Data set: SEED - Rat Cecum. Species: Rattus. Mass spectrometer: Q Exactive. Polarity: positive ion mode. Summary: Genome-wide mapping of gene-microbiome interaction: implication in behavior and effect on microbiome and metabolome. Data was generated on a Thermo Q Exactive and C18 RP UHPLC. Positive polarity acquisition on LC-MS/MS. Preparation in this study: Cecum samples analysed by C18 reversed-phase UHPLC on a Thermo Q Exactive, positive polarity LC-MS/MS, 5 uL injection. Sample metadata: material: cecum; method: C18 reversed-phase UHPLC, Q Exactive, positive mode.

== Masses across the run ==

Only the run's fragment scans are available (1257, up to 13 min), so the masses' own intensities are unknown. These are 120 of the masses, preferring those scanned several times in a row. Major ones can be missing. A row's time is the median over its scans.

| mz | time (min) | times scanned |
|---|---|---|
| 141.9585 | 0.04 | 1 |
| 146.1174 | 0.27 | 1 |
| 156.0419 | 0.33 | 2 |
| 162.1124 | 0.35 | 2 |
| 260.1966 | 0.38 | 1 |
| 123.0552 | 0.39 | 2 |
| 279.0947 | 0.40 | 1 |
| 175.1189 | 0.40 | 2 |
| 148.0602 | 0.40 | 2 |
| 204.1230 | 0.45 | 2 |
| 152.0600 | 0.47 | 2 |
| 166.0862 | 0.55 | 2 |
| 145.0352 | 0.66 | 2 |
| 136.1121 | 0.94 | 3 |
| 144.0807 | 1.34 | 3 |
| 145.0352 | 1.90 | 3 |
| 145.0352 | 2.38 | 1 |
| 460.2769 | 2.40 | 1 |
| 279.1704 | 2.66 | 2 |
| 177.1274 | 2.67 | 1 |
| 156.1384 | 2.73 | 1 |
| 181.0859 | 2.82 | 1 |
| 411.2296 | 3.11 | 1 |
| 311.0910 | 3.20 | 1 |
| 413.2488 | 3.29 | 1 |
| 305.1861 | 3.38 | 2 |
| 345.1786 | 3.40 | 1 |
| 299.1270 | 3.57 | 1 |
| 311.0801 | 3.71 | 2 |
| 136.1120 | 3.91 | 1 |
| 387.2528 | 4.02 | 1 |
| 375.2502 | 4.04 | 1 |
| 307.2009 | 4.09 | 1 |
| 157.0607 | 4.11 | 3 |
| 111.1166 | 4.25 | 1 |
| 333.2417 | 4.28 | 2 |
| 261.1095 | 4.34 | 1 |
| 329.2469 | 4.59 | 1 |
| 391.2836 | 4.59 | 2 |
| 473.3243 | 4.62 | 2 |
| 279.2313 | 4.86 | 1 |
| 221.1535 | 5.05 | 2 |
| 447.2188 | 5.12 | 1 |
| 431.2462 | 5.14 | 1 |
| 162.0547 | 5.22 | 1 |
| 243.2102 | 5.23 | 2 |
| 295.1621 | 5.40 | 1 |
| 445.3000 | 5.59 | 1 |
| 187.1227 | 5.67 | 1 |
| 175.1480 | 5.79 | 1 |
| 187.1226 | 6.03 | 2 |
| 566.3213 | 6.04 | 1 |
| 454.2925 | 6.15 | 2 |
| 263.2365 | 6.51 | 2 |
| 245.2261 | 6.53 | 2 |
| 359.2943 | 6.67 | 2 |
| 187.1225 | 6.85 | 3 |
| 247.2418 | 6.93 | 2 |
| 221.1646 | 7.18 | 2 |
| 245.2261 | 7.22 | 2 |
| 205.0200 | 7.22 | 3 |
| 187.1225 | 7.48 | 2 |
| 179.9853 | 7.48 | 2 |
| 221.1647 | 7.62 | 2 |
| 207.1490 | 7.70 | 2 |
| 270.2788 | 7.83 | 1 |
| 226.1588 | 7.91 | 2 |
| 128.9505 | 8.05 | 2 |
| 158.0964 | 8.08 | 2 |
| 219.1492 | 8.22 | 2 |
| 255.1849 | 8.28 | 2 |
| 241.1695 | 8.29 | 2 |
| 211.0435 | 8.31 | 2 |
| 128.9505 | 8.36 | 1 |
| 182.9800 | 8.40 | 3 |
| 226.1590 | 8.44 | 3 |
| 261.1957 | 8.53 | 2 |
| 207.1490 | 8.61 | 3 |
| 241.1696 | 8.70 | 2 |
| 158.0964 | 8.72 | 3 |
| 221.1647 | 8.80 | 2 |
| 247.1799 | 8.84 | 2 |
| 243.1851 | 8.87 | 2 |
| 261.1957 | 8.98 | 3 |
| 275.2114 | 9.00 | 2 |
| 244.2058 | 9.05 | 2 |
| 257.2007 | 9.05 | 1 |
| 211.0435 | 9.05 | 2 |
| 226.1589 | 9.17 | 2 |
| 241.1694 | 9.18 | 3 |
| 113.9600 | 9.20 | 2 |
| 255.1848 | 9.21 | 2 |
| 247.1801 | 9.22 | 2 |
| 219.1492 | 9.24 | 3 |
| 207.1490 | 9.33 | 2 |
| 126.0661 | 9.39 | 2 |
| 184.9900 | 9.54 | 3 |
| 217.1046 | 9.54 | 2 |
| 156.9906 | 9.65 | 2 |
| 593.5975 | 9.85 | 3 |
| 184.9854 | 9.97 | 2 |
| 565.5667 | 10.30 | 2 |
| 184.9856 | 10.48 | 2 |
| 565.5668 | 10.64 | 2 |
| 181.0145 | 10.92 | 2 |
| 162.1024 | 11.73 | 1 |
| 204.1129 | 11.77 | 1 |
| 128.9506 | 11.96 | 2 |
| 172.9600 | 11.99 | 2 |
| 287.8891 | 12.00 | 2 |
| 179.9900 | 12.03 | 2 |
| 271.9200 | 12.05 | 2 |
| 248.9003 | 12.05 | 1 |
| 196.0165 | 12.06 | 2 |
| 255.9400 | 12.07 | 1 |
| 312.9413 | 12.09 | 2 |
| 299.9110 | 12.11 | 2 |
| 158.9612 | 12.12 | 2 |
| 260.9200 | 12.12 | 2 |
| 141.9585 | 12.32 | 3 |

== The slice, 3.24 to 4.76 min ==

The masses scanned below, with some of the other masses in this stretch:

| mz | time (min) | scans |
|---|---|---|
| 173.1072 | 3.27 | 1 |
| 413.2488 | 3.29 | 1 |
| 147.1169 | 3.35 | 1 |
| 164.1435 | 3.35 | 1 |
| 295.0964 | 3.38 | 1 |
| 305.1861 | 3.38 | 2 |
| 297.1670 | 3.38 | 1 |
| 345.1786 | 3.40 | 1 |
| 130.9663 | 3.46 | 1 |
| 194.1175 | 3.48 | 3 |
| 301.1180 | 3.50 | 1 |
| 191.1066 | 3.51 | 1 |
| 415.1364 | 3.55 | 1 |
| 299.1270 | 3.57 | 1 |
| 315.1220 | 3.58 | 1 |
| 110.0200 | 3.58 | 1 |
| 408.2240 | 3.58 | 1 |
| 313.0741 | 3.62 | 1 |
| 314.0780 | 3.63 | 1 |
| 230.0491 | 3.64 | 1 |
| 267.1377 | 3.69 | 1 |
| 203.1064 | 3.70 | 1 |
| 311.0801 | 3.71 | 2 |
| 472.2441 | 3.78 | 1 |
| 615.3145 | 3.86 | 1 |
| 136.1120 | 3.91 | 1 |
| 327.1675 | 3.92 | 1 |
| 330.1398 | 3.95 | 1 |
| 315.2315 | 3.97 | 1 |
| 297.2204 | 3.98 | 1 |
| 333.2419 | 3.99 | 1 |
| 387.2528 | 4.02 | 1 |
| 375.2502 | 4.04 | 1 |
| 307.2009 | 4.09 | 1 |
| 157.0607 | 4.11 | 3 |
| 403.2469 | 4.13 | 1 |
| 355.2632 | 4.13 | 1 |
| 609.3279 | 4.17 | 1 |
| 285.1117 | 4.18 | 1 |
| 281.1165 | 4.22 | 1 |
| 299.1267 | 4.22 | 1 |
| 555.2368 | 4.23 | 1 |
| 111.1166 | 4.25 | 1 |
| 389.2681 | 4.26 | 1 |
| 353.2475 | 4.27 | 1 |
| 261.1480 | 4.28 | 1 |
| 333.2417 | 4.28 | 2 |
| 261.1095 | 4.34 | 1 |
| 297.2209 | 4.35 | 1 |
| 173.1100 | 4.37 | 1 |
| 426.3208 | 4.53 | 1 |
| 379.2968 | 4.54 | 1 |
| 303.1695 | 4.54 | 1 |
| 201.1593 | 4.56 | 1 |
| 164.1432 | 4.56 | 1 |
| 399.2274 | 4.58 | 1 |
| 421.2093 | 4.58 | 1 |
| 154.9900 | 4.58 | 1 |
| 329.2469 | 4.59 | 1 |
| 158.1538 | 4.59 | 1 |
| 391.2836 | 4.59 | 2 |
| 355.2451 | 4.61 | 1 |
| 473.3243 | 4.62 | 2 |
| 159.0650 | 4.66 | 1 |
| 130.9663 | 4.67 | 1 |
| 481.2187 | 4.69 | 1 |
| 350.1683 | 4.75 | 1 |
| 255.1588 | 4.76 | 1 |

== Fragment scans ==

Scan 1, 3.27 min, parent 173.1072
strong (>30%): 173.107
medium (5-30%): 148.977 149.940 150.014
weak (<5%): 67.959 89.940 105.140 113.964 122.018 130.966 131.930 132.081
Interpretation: Likely inorganic or metal-containing ion. This scan alone may not settle the call.

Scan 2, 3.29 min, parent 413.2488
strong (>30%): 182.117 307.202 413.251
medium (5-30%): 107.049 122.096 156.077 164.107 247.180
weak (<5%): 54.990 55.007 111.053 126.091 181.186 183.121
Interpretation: By mass alone: 164.107 C10H14NO+, 156.077 C6H10N3O2+, 122.096 C8H12N+, 107.049 C7H7O+. Formula candidates: C17H37N2O9+, score 0.10.

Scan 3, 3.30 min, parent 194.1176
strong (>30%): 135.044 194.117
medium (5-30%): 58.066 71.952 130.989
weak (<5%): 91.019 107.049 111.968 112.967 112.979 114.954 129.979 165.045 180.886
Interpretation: C11H16NO2+; most likely C11H16NO2 as [M]+. No structure assigned.
Ranked candidates for C11H16NO2 [M]+: (4-carboxyphenyl)methyl-trimethylazanium, C[N+](C)(C)Cc1ccc(C(=O)O)cc1 48%; (3-carboxyphenyl)methyl-trimethylazanium, C[N+](C)(C)Cc1cccc(C(=O)O)c1 3%; not listed 49%
Peaks: m/z 194.117 C11H16NO2+ precursor; m/z 135.044 C8H7O2+; m/z 58.066 C3H8N+

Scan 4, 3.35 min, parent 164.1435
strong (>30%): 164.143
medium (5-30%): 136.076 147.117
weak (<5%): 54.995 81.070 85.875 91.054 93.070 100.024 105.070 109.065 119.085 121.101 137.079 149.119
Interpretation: Ion formula C11H18N+; adduct and structure open.

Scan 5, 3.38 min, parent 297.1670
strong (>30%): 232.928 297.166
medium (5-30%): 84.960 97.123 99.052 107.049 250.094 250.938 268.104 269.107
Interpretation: Likely inorganic or metal-containing ion. This scan alone may not settle the call.

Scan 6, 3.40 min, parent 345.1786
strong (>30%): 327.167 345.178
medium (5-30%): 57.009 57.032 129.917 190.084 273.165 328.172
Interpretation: Tentative composition C17H26N2NaO4+. This ion alone may not settle the call.
Peaks: m/z 345.178 C17H26N2NaO4+ precursor; m/z 327.167 C17H24N2NaO3+; m/z 190.084 C9H13NNaO2+

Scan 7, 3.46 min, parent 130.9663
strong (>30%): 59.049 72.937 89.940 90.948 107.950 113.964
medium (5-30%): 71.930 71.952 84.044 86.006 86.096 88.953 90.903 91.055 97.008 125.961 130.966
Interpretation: Likely inorganic or metal-containing ion.

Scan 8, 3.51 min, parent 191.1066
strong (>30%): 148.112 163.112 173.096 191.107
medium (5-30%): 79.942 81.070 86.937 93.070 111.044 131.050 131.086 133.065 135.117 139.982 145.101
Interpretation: [M+H]+ of C12H14O2; best candidate, uncertain: Ligustilide, CCCC=C1OC(=O)C2=C1CCC=C2.
Ranked candidates for C12H14O2 [M+H]+: Ligustilide, CCCC=C1OC(=O)C2=C1CCC=C2 60%; not listed 40%
Peaks: m/z 191.107 C12H15O2+ precursor; m/z 173.096 C12H13O+; m/z 163.112 C11H15O+; m/z 145.101 C11H13+; m/z 135.117 C10H15+; m/z 133.065 C9H9O+; m/z 131.086 C10H11+; m/z 111.044 C6H7O2+; m/z 93.070 C7H9+; m/z 81.070 C6H9+

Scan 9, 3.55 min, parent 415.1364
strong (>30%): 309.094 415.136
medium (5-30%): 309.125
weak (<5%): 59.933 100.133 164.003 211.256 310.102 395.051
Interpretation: Tentative composition C20H24NaO8+.
Peaks: m/z 415.136 C20H24NaO8+ precursor; m/z 309.094 C13H18NaO7+

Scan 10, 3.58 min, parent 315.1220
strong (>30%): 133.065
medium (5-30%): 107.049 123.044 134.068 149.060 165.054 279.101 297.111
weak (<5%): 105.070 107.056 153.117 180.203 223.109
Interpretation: C18H19O5+; most likely C18H18O5 as [M+H]+. No structure assigned. Class: Furanoid lignans.
Ranked candidates for C18H18O5 [M+H]+: 5-Hydroxyenterolactone, O=C1OCC(Cc2cccc(O)c2)C1Cc1cc(O)cc(O)c1 26%; 4'-Hydroxyenterolactone, O=C1OCC(Cc2ccc(O)c(O)c2)C1Cc1cccc(O)c1 10%; 4-Hydroxyenterolactone, O=C1OCC(Cc2cccc(O)c2)C1Cc1ccc(O)c(O)c1 8%; 6'-Hydroxyenterolactone, O=C1OCC(Cc2cc(O)ccc2O)C1Cc1cccc(O)c1 4%; 6-Hydroxyenterolactone, O=C1OCC(Cc2cccc(O)c2)C1Cc1cc(O)ccc1O 4%; not listed 48%
Peaks: m/z 297.111 C18H17O4+; m/z 279.101 C18H15O3+; m/z 165.054 C9H9O3+; m/z 149.060 C9H9O2+; m/z 133.065 C9H9O+; m/z 123.044 C7H7O2+; m/z 107.049 C7H7O+; m/z 105.070 C8H9+

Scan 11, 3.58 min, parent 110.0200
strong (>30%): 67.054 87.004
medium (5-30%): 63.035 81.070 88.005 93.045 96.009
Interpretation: Likely inorganic or metal-containing ion. This scan alone may not settle the call.

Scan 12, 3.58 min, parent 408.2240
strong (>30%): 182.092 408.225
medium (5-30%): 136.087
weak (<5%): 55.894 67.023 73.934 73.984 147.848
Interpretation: By mass alone: 136.087 C7H10N3+. Formula candidates: C19H30N5O5+, score 0.13.

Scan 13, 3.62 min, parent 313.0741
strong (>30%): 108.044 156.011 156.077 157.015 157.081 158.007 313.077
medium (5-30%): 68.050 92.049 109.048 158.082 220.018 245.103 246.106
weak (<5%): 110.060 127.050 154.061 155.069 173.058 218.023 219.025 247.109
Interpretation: By mass alone: 156.077 C6H10N3O2+, 108.044 C6H6NO+, 92.049 C6H6N+, 68.050 C4H6N+.

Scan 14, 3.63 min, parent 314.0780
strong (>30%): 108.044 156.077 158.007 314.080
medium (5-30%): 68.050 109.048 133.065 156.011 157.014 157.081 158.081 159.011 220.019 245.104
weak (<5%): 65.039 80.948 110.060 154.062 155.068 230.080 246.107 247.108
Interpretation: By mass alone: 158.081 C7H12NO3+, 156.077 C6H10N3O2+, 108.044 C6H6NO+, 68.050 C4H6N+.

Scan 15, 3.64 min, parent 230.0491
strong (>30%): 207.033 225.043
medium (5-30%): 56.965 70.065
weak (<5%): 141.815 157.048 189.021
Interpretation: Likely siloxane background ion.

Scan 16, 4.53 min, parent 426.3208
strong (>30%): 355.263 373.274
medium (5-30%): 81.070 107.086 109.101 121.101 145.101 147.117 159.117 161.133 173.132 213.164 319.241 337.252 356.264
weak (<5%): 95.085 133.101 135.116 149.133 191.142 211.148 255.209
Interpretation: Likely Muricholic acid, CC(CCC(=O)O)C1CCC2C3C(O)C(O)C4CC(O)CCC4(C)C3CCC12C (C24H40O5, [M+NH4]+). Class: Steroids and steroid derivatives.
Ranked candidates for C24H40O5 [M+NH4]+: Muricholic acid, CC(CCC(=O)O)C1CCC2C3C(O)C(O)C4CC(O)CCC4(C)C3CCC12C 72%; CC(CCC(=O)O)C1CCC2C3C(O)CC4CC(O)CCC4(C)C3C(O)CC12C 5%; not listed 23%
Peaks: m/z 373.274 C24H37O3+; m/z 355.263 C24H35O2+; m/z 337.252 C24H33O+; m/z 213.164 C16H21+; m/z 211.148 C16H19+; m/z 191.142 C13H19O+; m/z 173.132 C13H17+; m/z 161.133 C12H17+; m/z 159.117 C12H15+; m/z 149.133 C11H17+; m/z 147.117 C11H15+; m/z 145.101 C11H13+; m/z 135.116 C10H15+; m/z 133.101 C10H13+; m/z 121.101 C9H13+; m/z 109.101 C8H13+; m/z 107.086 C8H11+; m/z 95.085 C7H11+; m/z 81.070 C6H9+

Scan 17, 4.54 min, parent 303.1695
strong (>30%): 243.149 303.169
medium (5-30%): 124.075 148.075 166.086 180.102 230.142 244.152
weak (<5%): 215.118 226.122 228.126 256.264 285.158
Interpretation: [M+H]+ of C17H22N2O3; a weak lead is CCC1=C(C)C(=O)NC1=Cc1[nH]c(C)c(CCC(=O)O)c1C or something close to it. Class: Tetrapyrroles and derivatives.
Ranked candidates for C17H22N2O3 [M+H]+: CCC1=C(C)C(=O)NC1=Cc1[nH]c(C)c(CCC(=O)O)c1C 29%; CCC1=C(CC)C(=Cc2[nH]cc(CCC(=O)O)c2C)NC1=O 5%; CCC1=C(C)C(=O)NC1=Cc1cc(C)c(CCCC(=O)O)[nH]1 4%; not listed 62%
Peaks: m/z 303.169 C17H23N2O3+ precursor; m/z 243.149 C15H19N2O+; m/z 180.102 C10H14NO2+; m/z 166.086 C9H12NO2+; m/z 148.075 C9H10NO+; m/z 124.075 C7H10NO+

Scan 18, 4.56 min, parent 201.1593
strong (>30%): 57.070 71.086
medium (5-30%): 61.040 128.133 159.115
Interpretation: C10H21N2O2+; most likely C10H20N2O2 as [M+H]+. No structure assigned.
Peaks: m/z 71.086 C5H11+; m/z 57.070 C4H9+

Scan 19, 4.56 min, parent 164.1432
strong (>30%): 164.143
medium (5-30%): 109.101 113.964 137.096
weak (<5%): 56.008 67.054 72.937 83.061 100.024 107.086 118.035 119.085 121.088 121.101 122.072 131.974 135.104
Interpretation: Ion formula C11H18N+; adduct and structure open. This scan alone may not settle the call.

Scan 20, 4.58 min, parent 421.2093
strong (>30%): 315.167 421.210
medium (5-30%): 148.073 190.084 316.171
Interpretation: C23H30N2NaO4+; most likely C23H30N2O4 as [M+Na]+. No structure assigned.
Peaks: m/z 421.210 C23H30N2NaO4+ precursor; m/z 315.167 C16H24N2NaO3+; m/z 190.084 C9H13NNaO2+; m/z 148.073 C7H11NNaO+

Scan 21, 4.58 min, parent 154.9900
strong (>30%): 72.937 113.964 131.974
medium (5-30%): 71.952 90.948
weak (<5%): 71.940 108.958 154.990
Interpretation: Likely inorganic or metal-containing ion.

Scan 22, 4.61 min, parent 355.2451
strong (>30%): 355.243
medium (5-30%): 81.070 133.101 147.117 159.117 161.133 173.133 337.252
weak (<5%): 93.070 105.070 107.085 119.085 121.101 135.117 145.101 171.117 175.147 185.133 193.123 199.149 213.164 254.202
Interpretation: By mass alone: 173.133 C13H17+, 171.117 C13H15+, 161.133 C12H17+, 159.117 C12H15+, 147.117 C11H15+, 145.101 C11H13+, 135.117 C10H15+, 133.101 C10H13+, 121.101 C9H13+, 119.085 C9H11+, 107.085 C8H11+, 105.070 C8H9+, 93.070 C7H9+, 81.070 C6H9+. Formula candidates: C18H36NaO5+, score 0.09.

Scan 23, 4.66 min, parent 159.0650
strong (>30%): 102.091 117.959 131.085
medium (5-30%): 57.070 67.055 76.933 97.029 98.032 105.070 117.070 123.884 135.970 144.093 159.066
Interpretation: Likely inorganic or metal-containing ion. This scan alone may not settle the call.

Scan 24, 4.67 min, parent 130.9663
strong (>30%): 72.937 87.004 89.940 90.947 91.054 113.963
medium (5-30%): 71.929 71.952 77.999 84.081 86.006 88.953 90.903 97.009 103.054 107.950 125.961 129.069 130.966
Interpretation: Likely inorganic or metal-containing ion.

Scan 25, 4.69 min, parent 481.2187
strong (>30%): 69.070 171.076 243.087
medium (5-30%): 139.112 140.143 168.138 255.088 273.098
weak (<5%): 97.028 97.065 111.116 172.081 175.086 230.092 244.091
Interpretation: By mass alone: 171.076 C7H11N2O3+, 168.138 C10H18NO+, 140.143 C9H18N+, 139.112 C9H15O+, 69.070 C5H9+. Formula candidates: C24H29N6O5+, score 0.17.

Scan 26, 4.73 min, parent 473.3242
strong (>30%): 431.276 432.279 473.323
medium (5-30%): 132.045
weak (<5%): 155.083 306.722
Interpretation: Tentative composition C29H45O5+. This scan alone may not settle the call.

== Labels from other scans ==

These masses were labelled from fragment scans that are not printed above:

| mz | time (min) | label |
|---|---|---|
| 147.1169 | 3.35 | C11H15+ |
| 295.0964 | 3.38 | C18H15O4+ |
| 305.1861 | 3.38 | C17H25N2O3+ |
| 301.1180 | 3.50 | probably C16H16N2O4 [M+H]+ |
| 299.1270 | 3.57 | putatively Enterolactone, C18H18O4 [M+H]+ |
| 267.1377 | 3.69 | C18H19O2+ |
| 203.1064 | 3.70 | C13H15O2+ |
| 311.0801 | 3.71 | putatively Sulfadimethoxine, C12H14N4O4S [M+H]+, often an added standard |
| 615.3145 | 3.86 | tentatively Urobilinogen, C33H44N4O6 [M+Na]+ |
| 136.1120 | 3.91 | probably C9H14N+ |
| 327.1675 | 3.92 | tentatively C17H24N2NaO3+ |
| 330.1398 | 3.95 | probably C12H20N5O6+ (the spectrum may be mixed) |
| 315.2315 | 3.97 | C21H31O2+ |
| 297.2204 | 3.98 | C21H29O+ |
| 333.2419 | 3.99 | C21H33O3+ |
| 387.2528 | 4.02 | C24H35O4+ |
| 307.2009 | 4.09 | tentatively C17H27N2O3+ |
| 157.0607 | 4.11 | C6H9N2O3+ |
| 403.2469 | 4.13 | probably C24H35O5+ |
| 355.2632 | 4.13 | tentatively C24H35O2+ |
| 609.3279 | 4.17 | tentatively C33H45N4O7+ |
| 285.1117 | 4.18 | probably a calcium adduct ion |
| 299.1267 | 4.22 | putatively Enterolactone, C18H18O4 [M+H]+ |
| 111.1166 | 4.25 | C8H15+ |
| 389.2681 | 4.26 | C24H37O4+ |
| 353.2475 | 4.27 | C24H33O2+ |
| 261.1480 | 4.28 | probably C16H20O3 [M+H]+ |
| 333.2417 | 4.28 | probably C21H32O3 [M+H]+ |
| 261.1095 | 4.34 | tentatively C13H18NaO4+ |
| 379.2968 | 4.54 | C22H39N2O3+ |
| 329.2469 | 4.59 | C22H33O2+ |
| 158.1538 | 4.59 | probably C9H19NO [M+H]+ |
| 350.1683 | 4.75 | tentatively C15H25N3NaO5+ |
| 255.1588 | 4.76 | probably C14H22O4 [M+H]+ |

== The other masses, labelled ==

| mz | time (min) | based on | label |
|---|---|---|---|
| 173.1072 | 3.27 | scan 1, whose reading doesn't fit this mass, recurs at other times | unassigned (perhaps background, or a peak's tail) |
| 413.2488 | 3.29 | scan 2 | unassigned |
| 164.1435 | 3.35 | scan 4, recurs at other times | probably C11H18N+ (perhaps background, or a peak's tail) |
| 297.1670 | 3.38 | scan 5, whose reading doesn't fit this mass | unassigned |
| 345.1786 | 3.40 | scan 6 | tentatively C17H26N2NaO4+ |
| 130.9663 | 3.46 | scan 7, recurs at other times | probably an inorganic or metal-containing ion (perhaps background, or a peak's tail) |
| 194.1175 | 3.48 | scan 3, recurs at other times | probably C11H16NO2 [M]+ (perhaps background, or a peak's tail) |
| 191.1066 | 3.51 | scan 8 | tentatively Ligustilide, C12H14O2 [M+H]+ |
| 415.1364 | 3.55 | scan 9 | tentatively C20H24NaO8+ |
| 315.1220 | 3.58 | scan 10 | probably C18H18O5 [M+H]+ |
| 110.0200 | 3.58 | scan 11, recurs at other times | probably an inorganic or metal-containing ion (perhaps background, or a peak's tail) |
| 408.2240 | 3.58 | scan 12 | unassigned |
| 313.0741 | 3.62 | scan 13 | unassigned |
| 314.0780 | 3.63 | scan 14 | unassigned |
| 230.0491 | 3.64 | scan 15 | probably a siloxane background ion |
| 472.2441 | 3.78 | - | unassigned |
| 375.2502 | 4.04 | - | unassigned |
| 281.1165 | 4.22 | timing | probably [M+H-H2O]+ of the molecule that gives 299.1267 (putatively Enterolactone) |
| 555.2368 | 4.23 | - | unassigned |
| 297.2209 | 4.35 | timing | probably [M+H-2H2O]+ of the molecule that gives 333.2417 (C21H32O3) |
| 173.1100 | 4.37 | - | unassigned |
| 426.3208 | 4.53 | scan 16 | likely Muricholic acid, C24H40O5 [M+NH4]+ |
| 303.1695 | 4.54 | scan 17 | tentatively CCC1=C(C)C(=O)NC1=Cc1[nH]c(C)c(CCC(=O)O)c1C or an isomer, C17H22N2O3 [M+H]+ |
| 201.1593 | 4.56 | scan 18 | probably C10H20N2O2 [M+H]+ |
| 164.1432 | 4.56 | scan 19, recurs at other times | probably C11H18N+ (perhaps background, or a peak's tail) |
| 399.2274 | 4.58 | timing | probably [M+H]+ of the molecule that gives 421.2093 (C23H30N2O4) |
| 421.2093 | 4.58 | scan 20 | probably C23H30N2O4 [M+Na]+ |
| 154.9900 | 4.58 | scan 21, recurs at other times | probably an inorganic or metal-containing ion (perhaps background, or a peak's tail) |
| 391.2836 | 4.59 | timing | probably [M+H-H2O]+ of the molecule that gives 426.3208 (likely Muricholic acid) |
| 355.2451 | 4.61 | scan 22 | unassigned |
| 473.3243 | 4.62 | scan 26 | tentatively C29H45O5+ |
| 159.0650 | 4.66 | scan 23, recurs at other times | probably an inorganic or metal-containing ion (perhaps background, or a peak's tail) |
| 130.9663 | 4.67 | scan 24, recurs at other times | probably an inorganic or metal-containing ion (perhaps background, or a peak's tail) |
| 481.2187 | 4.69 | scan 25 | unassigned |

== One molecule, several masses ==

- At 4.22 min, 2 masses probably come from one molecule, putatively Enterolactone (C18H18O4): 299.1267 [M+H]+ and 281.1165 [M+H-H2O]+.
- At 4.28 min, 2 masses probably come from one molecule, C21H32O3: 333.2417 [M+H]+ and 297.2209 [M+H-2H2O]+.
- At 4.53 min, 2 masses probably come from one molecule, likely Muricholic acid (C24H40O5): 426.3208 [M+NH4]+ and 391.2836 [M+H-H2O]+.
- At 4.58 min, 2 masses probably come from one molecule, C23H30N2O4: 421.2093 [M+Na]+ and 399.2274 [M+H]+.